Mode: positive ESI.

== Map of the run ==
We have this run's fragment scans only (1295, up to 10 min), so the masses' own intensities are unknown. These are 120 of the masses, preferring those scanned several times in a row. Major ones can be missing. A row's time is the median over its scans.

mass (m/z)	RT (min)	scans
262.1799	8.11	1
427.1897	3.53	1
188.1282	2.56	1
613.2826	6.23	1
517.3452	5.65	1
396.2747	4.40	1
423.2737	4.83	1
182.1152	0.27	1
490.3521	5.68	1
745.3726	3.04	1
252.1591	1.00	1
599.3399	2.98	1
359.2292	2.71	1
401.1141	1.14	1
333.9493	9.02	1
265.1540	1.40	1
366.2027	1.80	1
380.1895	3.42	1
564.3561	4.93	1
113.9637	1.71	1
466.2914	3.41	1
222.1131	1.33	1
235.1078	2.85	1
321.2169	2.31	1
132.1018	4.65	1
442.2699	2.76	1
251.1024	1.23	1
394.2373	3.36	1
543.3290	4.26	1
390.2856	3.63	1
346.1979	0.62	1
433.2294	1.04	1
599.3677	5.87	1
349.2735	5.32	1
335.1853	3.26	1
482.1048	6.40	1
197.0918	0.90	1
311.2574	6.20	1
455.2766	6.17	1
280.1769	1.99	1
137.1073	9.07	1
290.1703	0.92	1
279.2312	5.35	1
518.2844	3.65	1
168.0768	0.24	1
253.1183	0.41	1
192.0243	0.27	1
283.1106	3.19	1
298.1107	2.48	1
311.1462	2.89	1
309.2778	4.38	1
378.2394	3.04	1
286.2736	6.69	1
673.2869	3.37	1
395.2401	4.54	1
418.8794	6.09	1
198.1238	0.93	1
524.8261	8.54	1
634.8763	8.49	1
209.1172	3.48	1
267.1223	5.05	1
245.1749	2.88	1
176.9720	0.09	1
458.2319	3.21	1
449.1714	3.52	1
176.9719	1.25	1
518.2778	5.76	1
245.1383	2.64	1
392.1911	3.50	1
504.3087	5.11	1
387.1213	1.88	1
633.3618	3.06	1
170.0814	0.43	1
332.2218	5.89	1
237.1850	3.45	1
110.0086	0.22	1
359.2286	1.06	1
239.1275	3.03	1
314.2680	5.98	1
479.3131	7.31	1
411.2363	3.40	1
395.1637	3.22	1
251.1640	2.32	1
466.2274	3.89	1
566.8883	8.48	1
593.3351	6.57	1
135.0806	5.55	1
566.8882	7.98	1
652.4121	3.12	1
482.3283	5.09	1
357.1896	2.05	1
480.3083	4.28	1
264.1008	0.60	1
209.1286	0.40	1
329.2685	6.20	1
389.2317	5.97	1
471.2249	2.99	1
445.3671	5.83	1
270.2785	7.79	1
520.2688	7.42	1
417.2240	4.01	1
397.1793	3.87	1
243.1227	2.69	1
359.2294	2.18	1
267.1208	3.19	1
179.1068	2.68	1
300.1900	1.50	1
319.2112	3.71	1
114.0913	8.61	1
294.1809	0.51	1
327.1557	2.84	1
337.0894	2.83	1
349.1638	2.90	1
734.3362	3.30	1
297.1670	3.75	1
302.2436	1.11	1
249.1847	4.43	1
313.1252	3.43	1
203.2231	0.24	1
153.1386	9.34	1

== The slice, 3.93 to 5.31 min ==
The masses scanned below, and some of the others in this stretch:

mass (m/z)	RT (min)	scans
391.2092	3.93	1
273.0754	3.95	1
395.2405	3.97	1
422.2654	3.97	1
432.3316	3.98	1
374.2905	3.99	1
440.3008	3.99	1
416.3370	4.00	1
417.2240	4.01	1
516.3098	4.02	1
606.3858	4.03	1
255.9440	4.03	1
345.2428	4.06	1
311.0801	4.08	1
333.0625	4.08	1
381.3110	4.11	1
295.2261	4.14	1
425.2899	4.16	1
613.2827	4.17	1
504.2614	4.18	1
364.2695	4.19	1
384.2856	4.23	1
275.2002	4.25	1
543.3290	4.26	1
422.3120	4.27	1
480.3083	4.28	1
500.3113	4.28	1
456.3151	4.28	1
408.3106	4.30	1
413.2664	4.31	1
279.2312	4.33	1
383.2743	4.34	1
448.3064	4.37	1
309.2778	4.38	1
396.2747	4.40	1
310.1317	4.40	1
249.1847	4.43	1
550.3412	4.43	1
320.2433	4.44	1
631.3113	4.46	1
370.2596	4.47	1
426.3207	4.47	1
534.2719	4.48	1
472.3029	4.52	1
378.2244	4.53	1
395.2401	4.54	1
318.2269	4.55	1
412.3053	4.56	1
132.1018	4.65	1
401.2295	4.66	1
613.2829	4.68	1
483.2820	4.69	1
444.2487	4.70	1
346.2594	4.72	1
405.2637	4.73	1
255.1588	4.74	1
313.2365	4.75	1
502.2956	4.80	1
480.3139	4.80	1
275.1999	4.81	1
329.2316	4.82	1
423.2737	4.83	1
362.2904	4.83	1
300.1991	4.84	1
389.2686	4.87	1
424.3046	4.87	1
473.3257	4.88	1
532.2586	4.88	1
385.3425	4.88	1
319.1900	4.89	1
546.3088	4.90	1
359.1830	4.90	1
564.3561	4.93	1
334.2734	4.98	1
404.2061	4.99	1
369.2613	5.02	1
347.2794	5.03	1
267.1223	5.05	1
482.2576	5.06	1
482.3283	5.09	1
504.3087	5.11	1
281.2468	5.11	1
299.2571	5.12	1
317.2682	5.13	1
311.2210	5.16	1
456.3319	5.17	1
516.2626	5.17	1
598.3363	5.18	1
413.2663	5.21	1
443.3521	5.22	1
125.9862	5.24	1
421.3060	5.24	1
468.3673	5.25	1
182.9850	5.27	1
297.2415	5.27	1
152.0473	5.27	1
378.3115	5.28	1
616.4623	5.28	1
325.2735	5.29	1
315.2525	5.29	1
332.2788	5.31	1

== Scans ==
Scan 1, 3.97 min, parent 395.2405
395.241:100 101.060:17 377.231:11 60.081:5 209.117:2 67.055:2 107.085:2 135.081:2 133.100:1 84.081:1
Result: Best ion formula, uncertain: C22H35O6+. A better scan would help confirm this.
Peak assignments: 67.055 C5H7+ | 101.060 C5H9O2+ | 107.085 C8H11+ | 133.100 C10H13+ | 135.081 C9H11O+ | 209.117 C12H17O3+ | 377.231 C22H33O5+ loss of H2O | 395.241 C22H35O6+ precursor

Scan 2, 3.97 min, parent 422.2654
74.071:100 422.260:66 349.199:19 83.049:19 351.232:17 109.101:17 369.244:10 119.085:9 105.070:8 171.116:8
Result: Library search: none. Formula candidates: C22H36N3O5+ 0.33. Low-mass fragments fit 171.116 C13H15+, 119.085 C9H11+, 109.101 C8H13+, 105.070 C8H9+, 83.049 C5H7O+, 74.071 C2H8N3+.

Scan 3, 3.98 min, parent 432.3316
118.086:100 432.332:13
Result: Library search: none. Formula candidates: C23H46NO6+ 0.77. Low-mass fragments fit 118.086 C5H12NO2+.

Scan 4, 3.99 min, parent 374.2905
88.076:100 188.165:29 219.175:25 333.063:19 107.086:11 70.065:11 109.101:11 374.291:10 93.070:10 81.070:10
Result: Likely formula C20H39NO5 ([M+H]+, ion C20H40NO5+). A better scan would help confirm this.
Peak assignments: 70.065 C4H8N+ | 81.070 C6H9+ | 88.076 C4H10NO+ | 93.070 C7H9+ | 107.086 C8H11+ | 109.101 C8H13+ | 188.165 C10H22NO2+ | 374.291 C20H40NO5+ precursor

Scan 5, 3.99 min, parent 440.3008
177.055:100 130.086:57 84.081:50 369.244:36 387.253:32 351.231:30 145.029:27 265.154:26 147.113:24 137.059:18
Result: Best ion formula, uncertain: C24H42NO6+.
Peak assignments: 137.059 C8H9O2+ | 145.029 C9H5O2+ | 177.055 C10H9O3+ | 351.231 C24H31O2+ | 369.244 C24H33O3+ | 387.253 C24H35O4+ loss of 2 H2O + NH3

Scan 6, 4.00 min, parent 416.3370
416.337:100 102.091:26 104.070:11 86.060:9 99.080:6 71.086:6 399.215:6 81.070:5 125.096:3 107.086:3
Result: Best ion formula, uncertain: C23H46NO5+. A better scan would help confirm this.
Peak assignments: 71.086 C5H11+ | 81.070 C6H9+ | 86.060 C4H8NO+ | 99.080 C6H11O+ | 102.091 C5H12NO+ | 104.070 C4H10NO2+ | 107.086 C8H11+ | 125.096 C8H13O+ | 416.337 C23H46NO5+ precursor

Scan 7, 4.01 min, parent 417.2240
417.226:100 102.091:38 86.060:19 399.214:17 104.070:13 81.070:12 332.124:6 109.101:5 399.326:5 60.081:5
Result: Likely formula C22H34O6 ([M+Na]+, ion C22H34NaO6+).

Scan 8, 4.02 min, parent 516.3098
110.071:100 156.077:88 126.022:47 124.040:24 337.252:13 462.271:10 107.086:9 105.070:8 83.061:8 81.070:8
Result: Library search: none. Formula candidates: C25H46N3O6S+ 0.26. Low-mass fragments fit 156.077 C6H10N3O2+, 124.040 C6H6NO2+, 107.086 C8H11+, 105.070 C8H9+, 83.061 C4H7N2+, 81.070 C6H9+.

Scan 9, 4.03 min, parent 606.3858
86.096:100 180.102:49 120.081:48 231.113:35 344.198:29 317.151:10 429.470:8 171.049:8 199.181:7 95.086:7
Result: Likely formula C31H51N5O7 ([M+H]+, ion C31H52N5O7+). A better scan would help confirm this.
Peak assignments: 86.096 C5H12N+ | 95.086 C7H11+ | 120.081 C8H10N+ | 180.102 C10H14NO2+ | 199.181 C11H23N2O+ | 231.113 C13H15N2O2+ | 317.151 C17H21N2O4+

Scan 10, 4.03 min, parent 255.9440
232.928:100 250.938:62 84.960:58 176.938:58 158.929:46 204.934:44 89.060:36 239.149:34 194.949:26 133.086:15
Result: Reads as inorganic or metal-containing ion.

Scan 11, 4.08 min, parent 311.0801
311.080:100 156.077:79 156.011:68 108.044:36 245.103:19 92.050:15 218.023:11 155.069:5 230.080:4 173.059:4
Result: Sulfadimethoxine, C12H14N4O4S, [M+H]+, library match (level 2). SMILES COc1cc(NS(=O)(=O)c2ccc(N)cc2)nc(OC)n1 The spectrum does not separate it from Sulfadoxine (COc1ncnc(NS(=O)(=O)c2ccc(N)cc2)c1OC).
Peak assignments: 92.050 C6H6N+ | 108.044 C6H6NO+ | 156.011 C6H6NO2S+ | 156.077 C6H10N3O2+ | 218.023 C6H8N3O4S+ loss of C6H7N | 245.103 C12H13N4O2+ loss of H2O2S | 311.080 C12H15N4O4S+ precursor

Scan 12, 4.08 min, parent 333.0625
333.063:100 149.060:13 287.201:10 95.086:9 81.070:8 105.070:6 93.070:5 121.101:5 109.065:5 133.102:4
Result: Comes out with scan 11, and the two masses fit one molecule, C12H14N4O4S, as [M+H]+ there and [M+Na]+ here. [M+Na]+ of C12H14N4O4S: Sulfadimethoxine, COc1cc(NS(=O)(=O)c2ccc(N)cc2)nc(OC)n1, or an isomer much like it. This ion alone may not settle the call.
Peak assignments: 81.070 C6H9+ | 93.070 C7H9+ | 95.086 C7H11+ | 105.070 C8H9+ | 109.065 C7H9O+ | 121.101 C9H13+ | 133.102 C10H13+ | 149.060 C9H9O2+ | 333.063 C12H14N4NaO4S+ precursor

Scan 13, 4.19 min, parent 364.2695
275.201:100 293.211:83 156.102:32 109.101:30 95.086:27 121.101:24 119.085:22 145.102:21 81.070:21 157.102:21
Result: Ion formula C18H38NO6+; adduct and structure open. A better scan would help confirm this.
Peak assignments: 81.070 C6H9+ | 95.086 C7H11+ | 109.101 C8H13+ | 119.085 C9H11+ | 121.101 C9H13+ | 145.102 C11H13+ | 156.102 C8H14NO2+ | 157.102 C12H13+ | 275.201 C18H27O2+ | 293.211 C18H29O3+

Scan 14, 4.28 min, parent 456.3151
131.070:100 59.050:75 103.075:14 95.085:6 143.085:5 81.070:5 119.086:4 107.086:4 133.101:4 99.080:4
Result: Likely formula C21H42O9 ([M+NH4]+, ion C21H46NO9+).
Peak assignments: 59.050 C3H7O+ | 81.070 C6H9+ | 95.085 C7H11+ | 103.075 C5H11O2+ | 107.086 C8H11+ | 119.086 C9H11+ | 131.070 C6H11O3+ | 133.101 C10H13+ | 143.085 C11H11+
Candidates for C21H42O9 [M+NH4]+, with the chance of each: CC(O)COC(C)COC(C)COC(C)COC(C)COC(C)COC(C)C(=O)O (in silico), p=15% | CC(O)COC(C)COC(C)COC(C)COC(C)COC(C)COCCC(=O)O, p=5% | other, p=80%

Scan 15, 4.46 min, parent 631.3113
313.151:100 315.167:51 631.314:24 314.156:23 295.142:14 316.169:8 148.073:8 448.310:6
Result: Best ion formula, uncertain: C33H44N4NaO7+. This ion alone may not settle the call.
Peak assignments: 148.073 C7H11NNaO+ | 295.142 C16H20N2NaO2+ | 631.314 C33H44N4NaO7+ precursor

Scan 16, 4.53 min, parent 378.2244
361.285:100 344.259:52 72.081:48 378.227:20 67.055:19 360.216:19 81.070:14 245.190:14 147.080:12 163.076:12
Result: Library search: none. No confident formula. Low-mass fragments fit 81.070 C6H9+, 72.081 C4H10N+, 67.055 C5H7+.

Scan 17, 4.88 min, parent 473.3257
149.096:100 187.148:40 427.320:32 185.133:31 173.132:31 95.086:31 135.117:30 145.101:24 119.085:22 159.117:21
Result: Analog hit: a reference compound | C=C(C)C1CCC2(C(=O)O)CCC3(C)C(CCC4C5(C)CCC(=O)C(C)(C)C5C(O)CC43C)C12 | [M+H]+ | delta +1.9793 | +O -CH2. Formula C29H44O5, [M+H]+. The link is tentative.
Peak assignments: 95.086 C7H11+ | 119.085 C9H11+ | 135.117 C10H15+ | 145.101 C11H13+ | 149.096 C10H13O+ | 159.117 C12H15+ | 173.132 C13H17+ | 185.133 C14H17+ | 187.148 C14H19+

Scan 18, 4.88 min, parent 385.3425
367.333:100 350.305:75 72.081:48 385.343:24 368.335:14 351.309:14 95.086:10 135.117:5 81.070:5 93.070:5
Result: Likely formula C22H44N2O3 ([M+H]+, ion C22H45N2O3+).
Peak assignments: 72.081 C4H10N+ | 81.070 C6H9+ | 93.070 C7H9+ | 95.086 C7H11+ | 135.117 C10H15+ | 350.305 C22H40NO2+ loss of H2O + NH3 | 367.333 C22H43N2O2+ loss of H2O | 385.343 C22H45N2O3+ precursor

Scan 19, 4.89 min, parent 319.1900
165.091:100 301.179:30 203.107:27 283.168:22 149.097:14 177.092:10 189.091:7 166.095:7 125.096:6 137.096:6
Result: Ion formula C19H27O4+; adduct and structure open.
Peak assignments: 125.096 C8H13O+ | 137.096 C9H13O+ | 149.097 C10H13O+ | 165.091 C10H13O2+ | 177.092 C11H13O2+ | 189.091 C12H13O2+ | 203.107 C13H15O2+ | 283.168 C19H23O2+ loss of 2 H2O | 301.179 C19H25O3+ loss of H2O

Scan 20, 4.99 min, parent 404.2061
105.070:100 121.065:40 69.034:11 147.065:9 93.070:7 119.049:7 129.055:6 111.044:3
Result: Likely formula C22H26O6 ([M+NH4]+, ion C22H30NO6+).
Peak assignments: 69.034 C4H5O+ | 93.070 C7H9+ | 105.070 C8H9+ | 119.049 C8H7O+ | 121.065 C8H9O+ | 129.055 C6H9O3+ | 147.065 C6H11O4+
Candidates for C22H26O6 [M+NH4]+, with the chance of each: Cc1ccc(C2OC3COC(c4ccc(C)cc4)OC3C(C(O)CO)O2)cc1, p=47% | Cc1ccc(C2OCC(C(O)C(O)C3COC(c4ccc(C)cc4)O3)O2)cc1, p=9% | Cc1ccccc1C1OC2COC(c3ccccc3C)OC2C(C(O)CO)O1, p=4% | Cc1ccc(C2OCC(C3OC(c4ccc(C)cc4)OC3C(O)CO)O2)cc1, p=3% | other, p=37%

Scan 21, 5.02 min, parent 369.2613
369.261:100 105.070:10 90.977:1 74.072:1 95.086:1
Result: Likely formula C19H38O5 ([M+Na]+, ion C19H38NaO5+). This ion alone may not settle the call.
Peak assignments: 95.086 C7H11+ | 105.070 C8H9+ | 369.261 C19H38NaO5+ precursor

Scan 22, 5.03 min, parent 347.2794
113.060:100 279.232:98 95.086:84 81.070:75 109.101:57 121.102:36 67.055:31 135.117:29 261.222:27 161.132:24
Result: Elutes with scan 21, and the two masses fit one molecule, C19H38O5, as [M+Na]+ there and [M+H]+ here. That would make the ion C19H39O5+.
Peak assignments: 67.055 C5H7+ | 81.070 C6H9+ | 95.086 C7H11+ | 109.101 C8H13+ | 113.060 C6H9O2+ | 121.102 C9H13+ | 135.117 C10H15+ | 161.132 C12H17+ | 261.222 C18H29O+ | 279.232 C18H31O2+
Candidates for C19H38O5 [M+H]+, with the chance of each: methyl 9,10,18-trihydroxyoctadecanoate, COC(=O)CCCCCCCC(O)C(O)CCCCCCCCO, p=4% | 9,18-dihydroxy-10-methoxyoctadecanoic acid, COC(CCCCCCCCO)C(O)CCCCCCCC(=O)O, p=4% | 10,18-dihydroxy-9-methoxyoctadecanoic acid, COC(CCCCCCCC(=O)O)C(O)CCCCCCCCO, p=4% | other, p=88%

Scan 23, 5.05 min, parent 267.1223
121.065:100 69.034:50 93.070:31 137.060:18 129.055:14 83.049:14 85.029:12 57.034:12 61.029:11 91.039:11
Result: Ion formula C14H19O5+; adduct and structure open.
Peak assignments: 57.034 C3H5O+ | 61.029 C2H5O2+ | 69.034 C4H5O+ | 83.049 C5H7O+ | 85.029 C4H5O2+ | 91.039 C3H7O3+ | 93.070 C7H9+ | 121.065 C8H9O+ | 129.055 C6H9O3+ | 137.060 C8H9O2+
Candidates for C14H20O6 [M+H-H2O]+, with the chance of each: Cc1ccc(C2OC(CO)C(O)C(C(O)CO)O2)cc1, p=6% | Cc1ccc(C2OCC(O)C(C(O)C(O)CO)O2)cc1, p=6% | other, p=88%

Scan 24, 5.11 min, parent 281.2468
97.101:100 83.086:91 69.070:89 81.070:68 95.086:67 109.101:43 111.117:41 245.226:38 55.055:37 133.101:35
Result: Ion formula C18H33O2+; adduct and structure open.
Peak assignments: 55.055 C4H7+ | 69.070 C5H9+ | 81.070 C6H9+ | 83.086 C6H11+ | 95.086 C7H11+ | 97.101 C7H13+ | 109.101 C8H13+ | 111.117 C8H15+ | 133.101 C10H13+ | 245.226 C18H29+ loss of 2 H2O

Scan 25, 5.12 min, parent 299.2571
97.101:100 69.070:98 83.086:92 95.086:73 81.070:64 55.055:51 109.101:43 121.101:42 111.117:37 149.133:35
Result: Ion formula C18H35O3+; adduct and structure open.
Peak assignments: 55.055 C4H7+ | 69.070 C5H9+ | 81.070 C6H9+ | 83.086 C6H11+ | 95.086 C7H11+ | 97.101 C7H13+ | 109.101 C8H13+ | 111.117 C8H15+ | 121.101 C9H13+ | 149.133 C11H17+

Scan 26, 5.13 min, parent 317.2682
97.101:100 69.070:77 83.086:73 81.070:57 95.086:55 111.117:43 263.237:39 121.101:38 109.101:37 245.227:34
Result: Likely 9,10-Dihydroxystearic acid, CCCCCCCCC(O)C(O)CCCCCCCC(=O)O or a close isomer (C18H36O4, [M+H]+).
Peak assignments: 69.070 C5H9+ | 81.070 C6H9+ | 83.086 C6H11+ | 95.086 C7H11+ | 97.101 C7H13+ | 109.101 C8H13+ | 111.117 C8H15+ | 121.101 C9H13+ | 245.227 C18H29+ | 263.237 C18H31O+ loss of 3 H2O

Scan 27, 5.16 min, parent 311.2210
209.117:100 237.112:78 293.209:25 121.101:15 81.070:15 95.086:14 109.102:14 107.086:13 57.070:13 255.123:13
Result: Ion formula C18H31O4+; adduct and structure open.
Peak assignments: 57.070 C4H9+ | 81.070 C6H9+ | 95.086 C7H11+ | 107.086 C8H11+ | 109.102 C8H13+ | 121.101 C9H13+ | 209.117 C12H17O3+

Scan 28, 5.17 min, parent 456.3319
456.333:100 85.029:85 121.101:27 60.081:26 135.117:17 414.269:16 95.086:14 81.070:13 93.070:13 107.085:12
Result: [M+H]+ of CAR 18:2;O2, C25H45NO6 (rule-based lipid annotation). The places of the oxygens and of any double bond are not determined.
Peak assignments: 60.081 C3H10N+ | 81.070 C6H9+ | 85.029 C4H5O2+ | 93.070 C7H9+ | 95.086 C7H11+ | 107.085 C8H11+ | 121.101 C9H13+ | 135.117 C10H15+ | 456.333 C25H46NO6+ precursor

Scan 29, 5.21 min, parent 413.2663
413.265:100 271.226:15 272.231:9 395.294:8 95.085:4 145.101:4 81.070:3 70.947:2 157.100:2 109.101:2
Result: Best ion formula, uncertain: C24H38NaO4+.
Peak assignments: 81.070 C6H9+ | 95.085 C7H11+ | 109.101 C8H13+ | 145.101 C11H13+ | 157.100 C12H13+ | 271.226 C16H31O3+ | 413.265 C24H38NaO4+ precursor
Candidates for C24H38O4 [M+Na]+, with the chance of each: 3a,7k-chenodeoxy-cholic-acid, CC(CCC(=O)O)C1CCC2C3C(=O)CC4CC(O)CCC4(C)C3CCC12C, p=10% | other, p=90%

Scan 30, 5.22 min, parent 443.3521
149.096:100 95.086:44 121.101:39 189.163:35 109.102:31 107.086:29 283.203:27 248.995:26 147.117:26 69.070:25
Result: Ion formula C29H47O3+; adduct and structure open.
Peak assignments: 69.070 C5H9+ | 95.086 C7H11+ | 107.086 C8H11+ | 109.102 C8H13+ | 121.101 C9H13+ | 147.117 C11H15+ | 149.096 C10H13O+ | 189.163 C14H21+

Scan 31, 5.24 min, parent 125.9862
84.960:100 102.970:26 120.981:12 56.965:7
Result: Likely calcium adduct ion: CaC3H4NO2+.

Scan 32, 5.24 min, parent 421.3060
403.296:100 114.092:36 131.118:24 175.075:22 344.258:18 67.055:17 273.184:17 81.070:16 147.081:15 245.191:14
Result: Likely formula C24H40N2O4 ([M+H]+, ion C24H41N2O4+).
Peak assignments: 67.055 C5H7+ | 81.070 C6H9+ | 114.092 C6H12NO+ | 131.118 C6H15N2O+ | 147.081 C10H11O+ | 175.075 C11H11O2+ | 245.191 C17H25O+ | 273.184 C18H25O2+ | 344.258 C22H34NO2+ loss of C2H7NO2 | 403.296 C24H39N2O3+ loss of H2O

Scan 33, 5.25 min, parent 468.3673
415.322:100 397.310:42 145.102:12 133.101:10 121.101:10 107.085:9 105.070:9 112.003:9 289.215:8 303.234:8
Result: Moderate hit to trihydroxycholestanoic acid, CC(CCCC(C)C1CCC2C3C(O)CC4CC(O)CCC4(C)C3CC(O)C12C)C(=O)O; C27H46O5 as [M+NH4]+. The formula is firmer than the structure. Could also be CCC1C(O)C2C(CC(O)C3(C)C(C(C)CC(C)C(=O)O)CCC23)C2(C)CCC(O)CC12.
Peak assignments: 105.070 C8H9+ | 107.085 C8H11+ | 121.101 C9H13+ | 133.101 C10H13+ | 145.102 C11H13+ | 397.310 C27H41O2+ | 415.322 C27H43O3+ loss of 2 H2O + NH3

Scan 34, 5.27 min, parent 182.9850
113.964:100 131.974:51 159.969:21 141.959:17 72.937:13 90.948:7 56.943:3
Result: Reads as inorganic or metal-containing ion.

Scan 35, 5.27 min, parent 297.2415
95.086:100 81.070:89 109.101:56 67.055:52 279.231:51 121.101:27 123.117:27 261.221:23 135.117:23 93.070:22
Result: Ion formula C18H33O3+; adduct and structure open.
Peak assignments: 67.055 C5H7+ | 81.070 C6H9+ | 93.070 C7H9+ | 95.086 C7H11+ | 109.101 C8H13+ | 121.101 C9H13+ | 123.117 C9H15+ | 135.117 C10H15+ | 261.221 C18H29O+ loss of 2 H2O | 279.231 C18H31O2+ loss of H2O

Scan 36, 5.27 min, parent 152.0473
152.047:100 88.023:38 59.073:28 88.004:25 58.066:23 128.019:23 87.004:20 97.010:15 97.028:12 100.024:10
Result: Ion formula C6H11KNO+; adduct and structure open. This ion alone may not settle the call.

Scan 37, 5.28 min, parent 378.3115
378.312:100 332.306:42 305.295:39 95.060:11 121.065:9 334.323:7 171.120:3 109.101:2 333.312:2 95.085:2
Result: Likely formula C22H39N3O2 ([M+H]+, ion C22H40N3O2+). Likely class: Carboxylic acids and derivatives.
Peak assignments: 95.060 C5H7N2+ | 95.085 C7H11+ | 109.101 C8H13+ | 121.065 C8H9O+ | 305.295 C20H37N2+ loss of C2H3NO2 | 332.306 C21H38N3+ loss of CH2O2 | 334.323 C21H40N3+ loss of CO2 | 378.312 C22H40N3O2+ precursor
Candidates for C22H39N3O2 [M+H]+, with the chance of each: CCCCCCCCCCCCCCCC1NC(C(=O)O)Cc2[nH]cnc21 (in silico), p=19% | other, p=81%

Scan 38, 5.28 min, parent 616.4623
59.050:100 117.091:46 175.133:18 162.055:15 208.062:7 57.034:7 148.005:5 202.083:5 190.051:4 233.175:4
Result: Likely PPG (10), CC(O)COC(C)COC(C)COC(C)COC(C)COC(C)COC(C)COC(C)COC(C)COC(C)CO (C30H62O11, [M+NH4]+).
Peak assignments: 57.034 C3H5O+ | 59.050 C3H7O+ | 117.091 C6H13O2+ | 162.055 C9H8NO2+ | 175.133 C9H19O3+ | 208.062 C10H10NO4+
Candidates for C30H62O11 [M+NH4]+, with the chance of each: PPG (10), CC(O)COC(C)COC(C)COC(C)COC(C)COC(C)COC(C)COC(C)COC(C)COC(C)CO, p=87% | CC(O)COC(C)COC(C)COC(C)COC(C)COCC(C)OCC(C)OCC(C)OCC(C)OCC(C)O, p=4% | other, p=9%

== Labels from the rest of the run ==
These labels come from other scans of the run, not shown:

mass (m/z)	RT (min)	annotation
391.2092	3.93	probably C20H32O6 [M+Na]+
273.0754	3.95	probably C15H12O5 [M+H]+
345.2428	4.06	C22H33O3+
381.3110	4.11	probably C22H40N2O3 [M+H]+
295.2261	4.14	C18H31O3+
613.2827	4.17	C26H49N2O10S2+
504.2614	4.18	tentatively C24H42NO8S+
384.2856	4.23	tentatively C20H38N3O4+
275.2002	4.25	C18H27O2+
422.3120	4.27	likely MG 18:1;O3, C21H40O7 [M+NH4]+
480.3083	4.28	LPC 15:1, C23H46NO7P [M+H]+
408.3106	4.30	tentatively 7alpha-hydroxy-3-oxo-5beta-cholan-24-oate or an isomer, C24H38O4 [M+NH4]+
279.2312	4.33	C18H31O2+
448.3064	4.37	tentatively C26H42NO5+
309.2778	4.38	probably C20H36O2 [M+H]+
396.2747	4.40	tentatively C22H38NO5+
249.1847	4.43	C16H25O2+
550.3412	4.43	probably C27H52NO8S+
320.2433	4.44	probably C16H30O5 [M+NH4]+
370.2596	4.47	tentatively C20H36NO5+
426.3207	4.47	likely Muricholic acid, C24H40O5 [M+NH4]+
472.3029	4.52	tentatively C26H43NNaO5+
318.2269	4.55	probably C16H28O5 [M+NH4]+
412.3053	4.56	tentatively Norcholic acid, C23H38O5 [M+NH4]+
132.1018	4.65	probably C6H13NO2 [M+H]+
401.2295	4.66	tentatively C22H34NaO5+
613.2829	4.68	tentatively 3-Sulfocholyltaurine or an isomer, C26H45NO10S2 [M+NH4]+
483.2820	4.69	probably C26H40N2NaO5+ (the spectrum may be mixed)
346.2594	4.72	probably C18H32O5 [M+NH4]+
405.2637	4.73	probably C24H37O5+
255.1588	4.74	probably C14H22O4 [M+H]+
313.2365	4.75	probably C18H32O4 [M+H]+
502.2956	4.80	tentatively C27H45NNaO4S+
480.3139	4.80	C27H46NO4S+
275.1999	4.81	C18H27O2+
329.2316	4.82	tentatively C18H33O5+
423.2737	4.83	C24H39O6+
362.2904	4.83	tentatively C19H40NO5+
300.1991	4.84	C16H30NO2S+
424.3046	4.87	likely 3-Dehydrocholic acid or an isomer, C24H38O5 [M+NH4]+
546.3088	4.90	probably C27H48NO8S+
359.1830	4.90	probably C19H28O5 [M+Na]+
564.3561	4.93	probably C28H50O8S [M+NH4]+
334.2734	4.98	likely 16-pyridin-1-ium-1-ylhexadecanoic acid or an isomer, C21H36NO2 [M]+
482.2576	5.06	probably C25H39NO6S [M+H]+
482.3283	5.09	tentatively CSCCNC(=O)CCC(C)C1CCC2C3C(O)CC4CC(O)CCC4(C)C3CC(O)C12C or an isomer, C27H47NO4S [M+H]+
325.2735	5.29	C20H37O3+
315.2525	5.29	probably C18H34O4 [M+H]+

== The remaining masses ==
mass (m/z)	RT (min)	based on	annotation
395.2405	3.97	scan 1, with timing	probably [M+H]+ of the molecule that gives 417.2240 (C22H34O6)
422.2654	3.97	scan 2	unlabelled
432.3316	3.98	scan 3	unlabelled
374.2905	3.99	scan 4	probably C20H39NO5 [M+H]+
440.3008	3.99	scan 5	tentatively C24H42NO6+
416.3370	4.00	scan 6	tentatively C23H46NO5+
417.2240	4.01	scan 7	probably C22H34O6 [M+Na]+
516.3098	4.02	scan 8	unlabelled
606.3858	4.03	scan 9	probably C31H51N5O7 [M+H]+
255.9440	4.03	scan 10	probably an inorganic or metal-containing ion
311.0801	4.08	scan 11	putatively Sulfadimethoxine or an isomer, C12H14N4O4S [M+H]+, often an added standard
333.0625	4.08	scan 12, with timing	probably [M+Na]+ of the molecule that gives 311.0801 (putatively Sulfadimethoxine or an isomer), often an added standard
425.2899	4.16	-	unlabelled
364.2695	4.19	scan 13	probably C18H38NO6+
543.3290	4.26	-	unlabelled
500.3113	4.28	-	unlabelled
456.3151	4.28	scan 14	probably C21H42O9 [M+NH4]+
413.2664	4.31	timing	probably [M+Na]+ of the molecule that gives 408.3106 (tentatively 7alpha-hydroxy-3-oxo-5beta-cholan-24-oate or an isomer)
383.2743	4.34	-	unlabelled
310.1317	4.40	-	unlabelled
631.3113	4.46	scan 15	tentatively C33H44N4NaO7+
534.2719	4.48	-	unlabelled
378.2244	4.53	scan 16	unlabelled
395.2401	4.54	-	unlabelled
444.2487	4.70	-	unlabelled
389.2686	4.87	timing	probably [M+H-H2O]+ of the molecule that gives 424.3046 (likely 3-Dehydrocholic acid or an isomer)
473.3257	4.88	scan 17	probably C29H44O5 [M+H]+
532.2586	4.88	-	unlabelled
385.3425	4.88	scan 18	probably C22H44N2O3 [M+H]+
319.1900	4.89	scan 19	C19H27O4+
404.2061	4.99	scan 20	probably C22H26O6 [M+NH4]+
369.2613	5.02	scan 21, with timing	probably [M+Na]+ of the molecule that gives 347.2794 (C19H38O5)
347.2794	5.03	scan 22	probably C19H38O5 [M+H]+
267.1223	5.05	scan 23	C14H19O5+
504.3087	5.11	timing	probably [M+Na]+ of the molecule that gives 482.3283 (C27H47NO4S)
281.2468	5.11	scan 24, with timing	probably [M+H-2H2O]+ of the molecule that gives 317.2682 (likely 9,10-Dihydroxystearic acid or an isomer)
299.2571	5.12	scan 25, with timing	probably [M+H-H2O]+ of the molecule that gives 317.2682 (likely 9,10-Dihydroxystearic acid or an isomer)
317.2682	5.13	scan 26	likely 9,10-Dihydroxystearic acid or an isomer, C18H36O4 [M+H]+
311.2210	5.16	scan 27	C18H31O4+
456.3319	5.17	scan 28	CAR 18:2;O2, C25H45NO6 [M+H]+
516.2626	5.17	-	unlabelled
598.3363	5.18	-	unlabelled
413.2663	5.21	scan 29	tentatively C24H38NaO4+
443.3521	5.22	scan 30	C29H47O3+
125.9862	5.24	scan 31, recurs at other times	probably a calcium adduct ion (perhaps background, or a peak's tail)
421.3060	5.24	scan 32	probably C24H40N2O4 [M+H]+
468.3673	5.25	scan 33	tentatively trihydroxycholestanoic acid or an isomer, C27H46O5 [M+NH4]+
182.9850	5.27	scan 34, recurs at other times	probably an inorganic or metal-containing ion (perhaps background, or a peak's tail)
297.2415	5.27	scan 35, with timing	probably [M+H-H2O]+ of the molecule that gives 315.2525 (C18H34O4)
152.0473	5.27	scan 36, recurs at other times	probably C6H11KNO+ (perhaps background, or a peak's tail)
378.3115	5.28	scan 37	probably C22H39N3O2 [M+H]+
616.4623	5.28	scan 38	likely PPG (10), C30H62O11 [M+NH4]+, usually a lab contaminant
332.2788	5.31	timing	probably [M+NH4]+ of the molecule that gives 315.2525 (C18H34O4)

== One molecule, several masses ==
- At 4.01 min, 2 masses probably come from one molecule, C22H34O6: 417.2240 [M+Na]+ and 395.2405 [M+H]+.
- At 4.08 min, 2 masses probably come from one molecule, putatively Sulfadimethoxine or an isomer (C12H14N4O4S), often an added standard: 311.0801 [M+H]+ and 333.0625 [M+Na]+.
- At 4.30 min, 2 masses probably come from one molecule, tentatively 7alpha-hydroxy-3-oxo-5beta-cholan-24-oate or an isomer (C24H38O4): 408.3106 [M+NH4]+ and 413.2664 [M+Na]+.
- At 4.87 min, 2 masses probably come from one molecule, likely 3-Dehydrocholic acid or an isomer (C24H38O5): 424.3046 [M+NH4]+ and 389.2686 [M+H-H2O]+.
- At 5.03 min, 2 masses probably come from one molecule, C19H38O5: 347.2794 [M+H]+ and 369.2613 [M+Na]+.
- At 5.09 min, 2 masses probably come from one molecule, tentatively CSCCNC(=O)CCC(C)C1CCC2C3C(O)CC4CC(O)CCC4(C)C3CC(O)C12C or an isomer (C27H47NO4S): 482.3283 [M+H]+ and 504.3087 [M+Na]+.
- At 5.13 min, 3 masses probably come from one molecule, likely 9,10-Dihydroxystearic acid or an isomer (C18H36O4): 317.2682 [M+H]+, 299.2571 [M+H-H2O]+ and 281.2468 [M+H-2H2O]+.
- At 5.29 min, 3 masses probably come from one molecule, C18H34O4: 315.2525 [M+H]+, 332.2788 [M+NH4]+ and 297.2415 [M+H-H2O]+.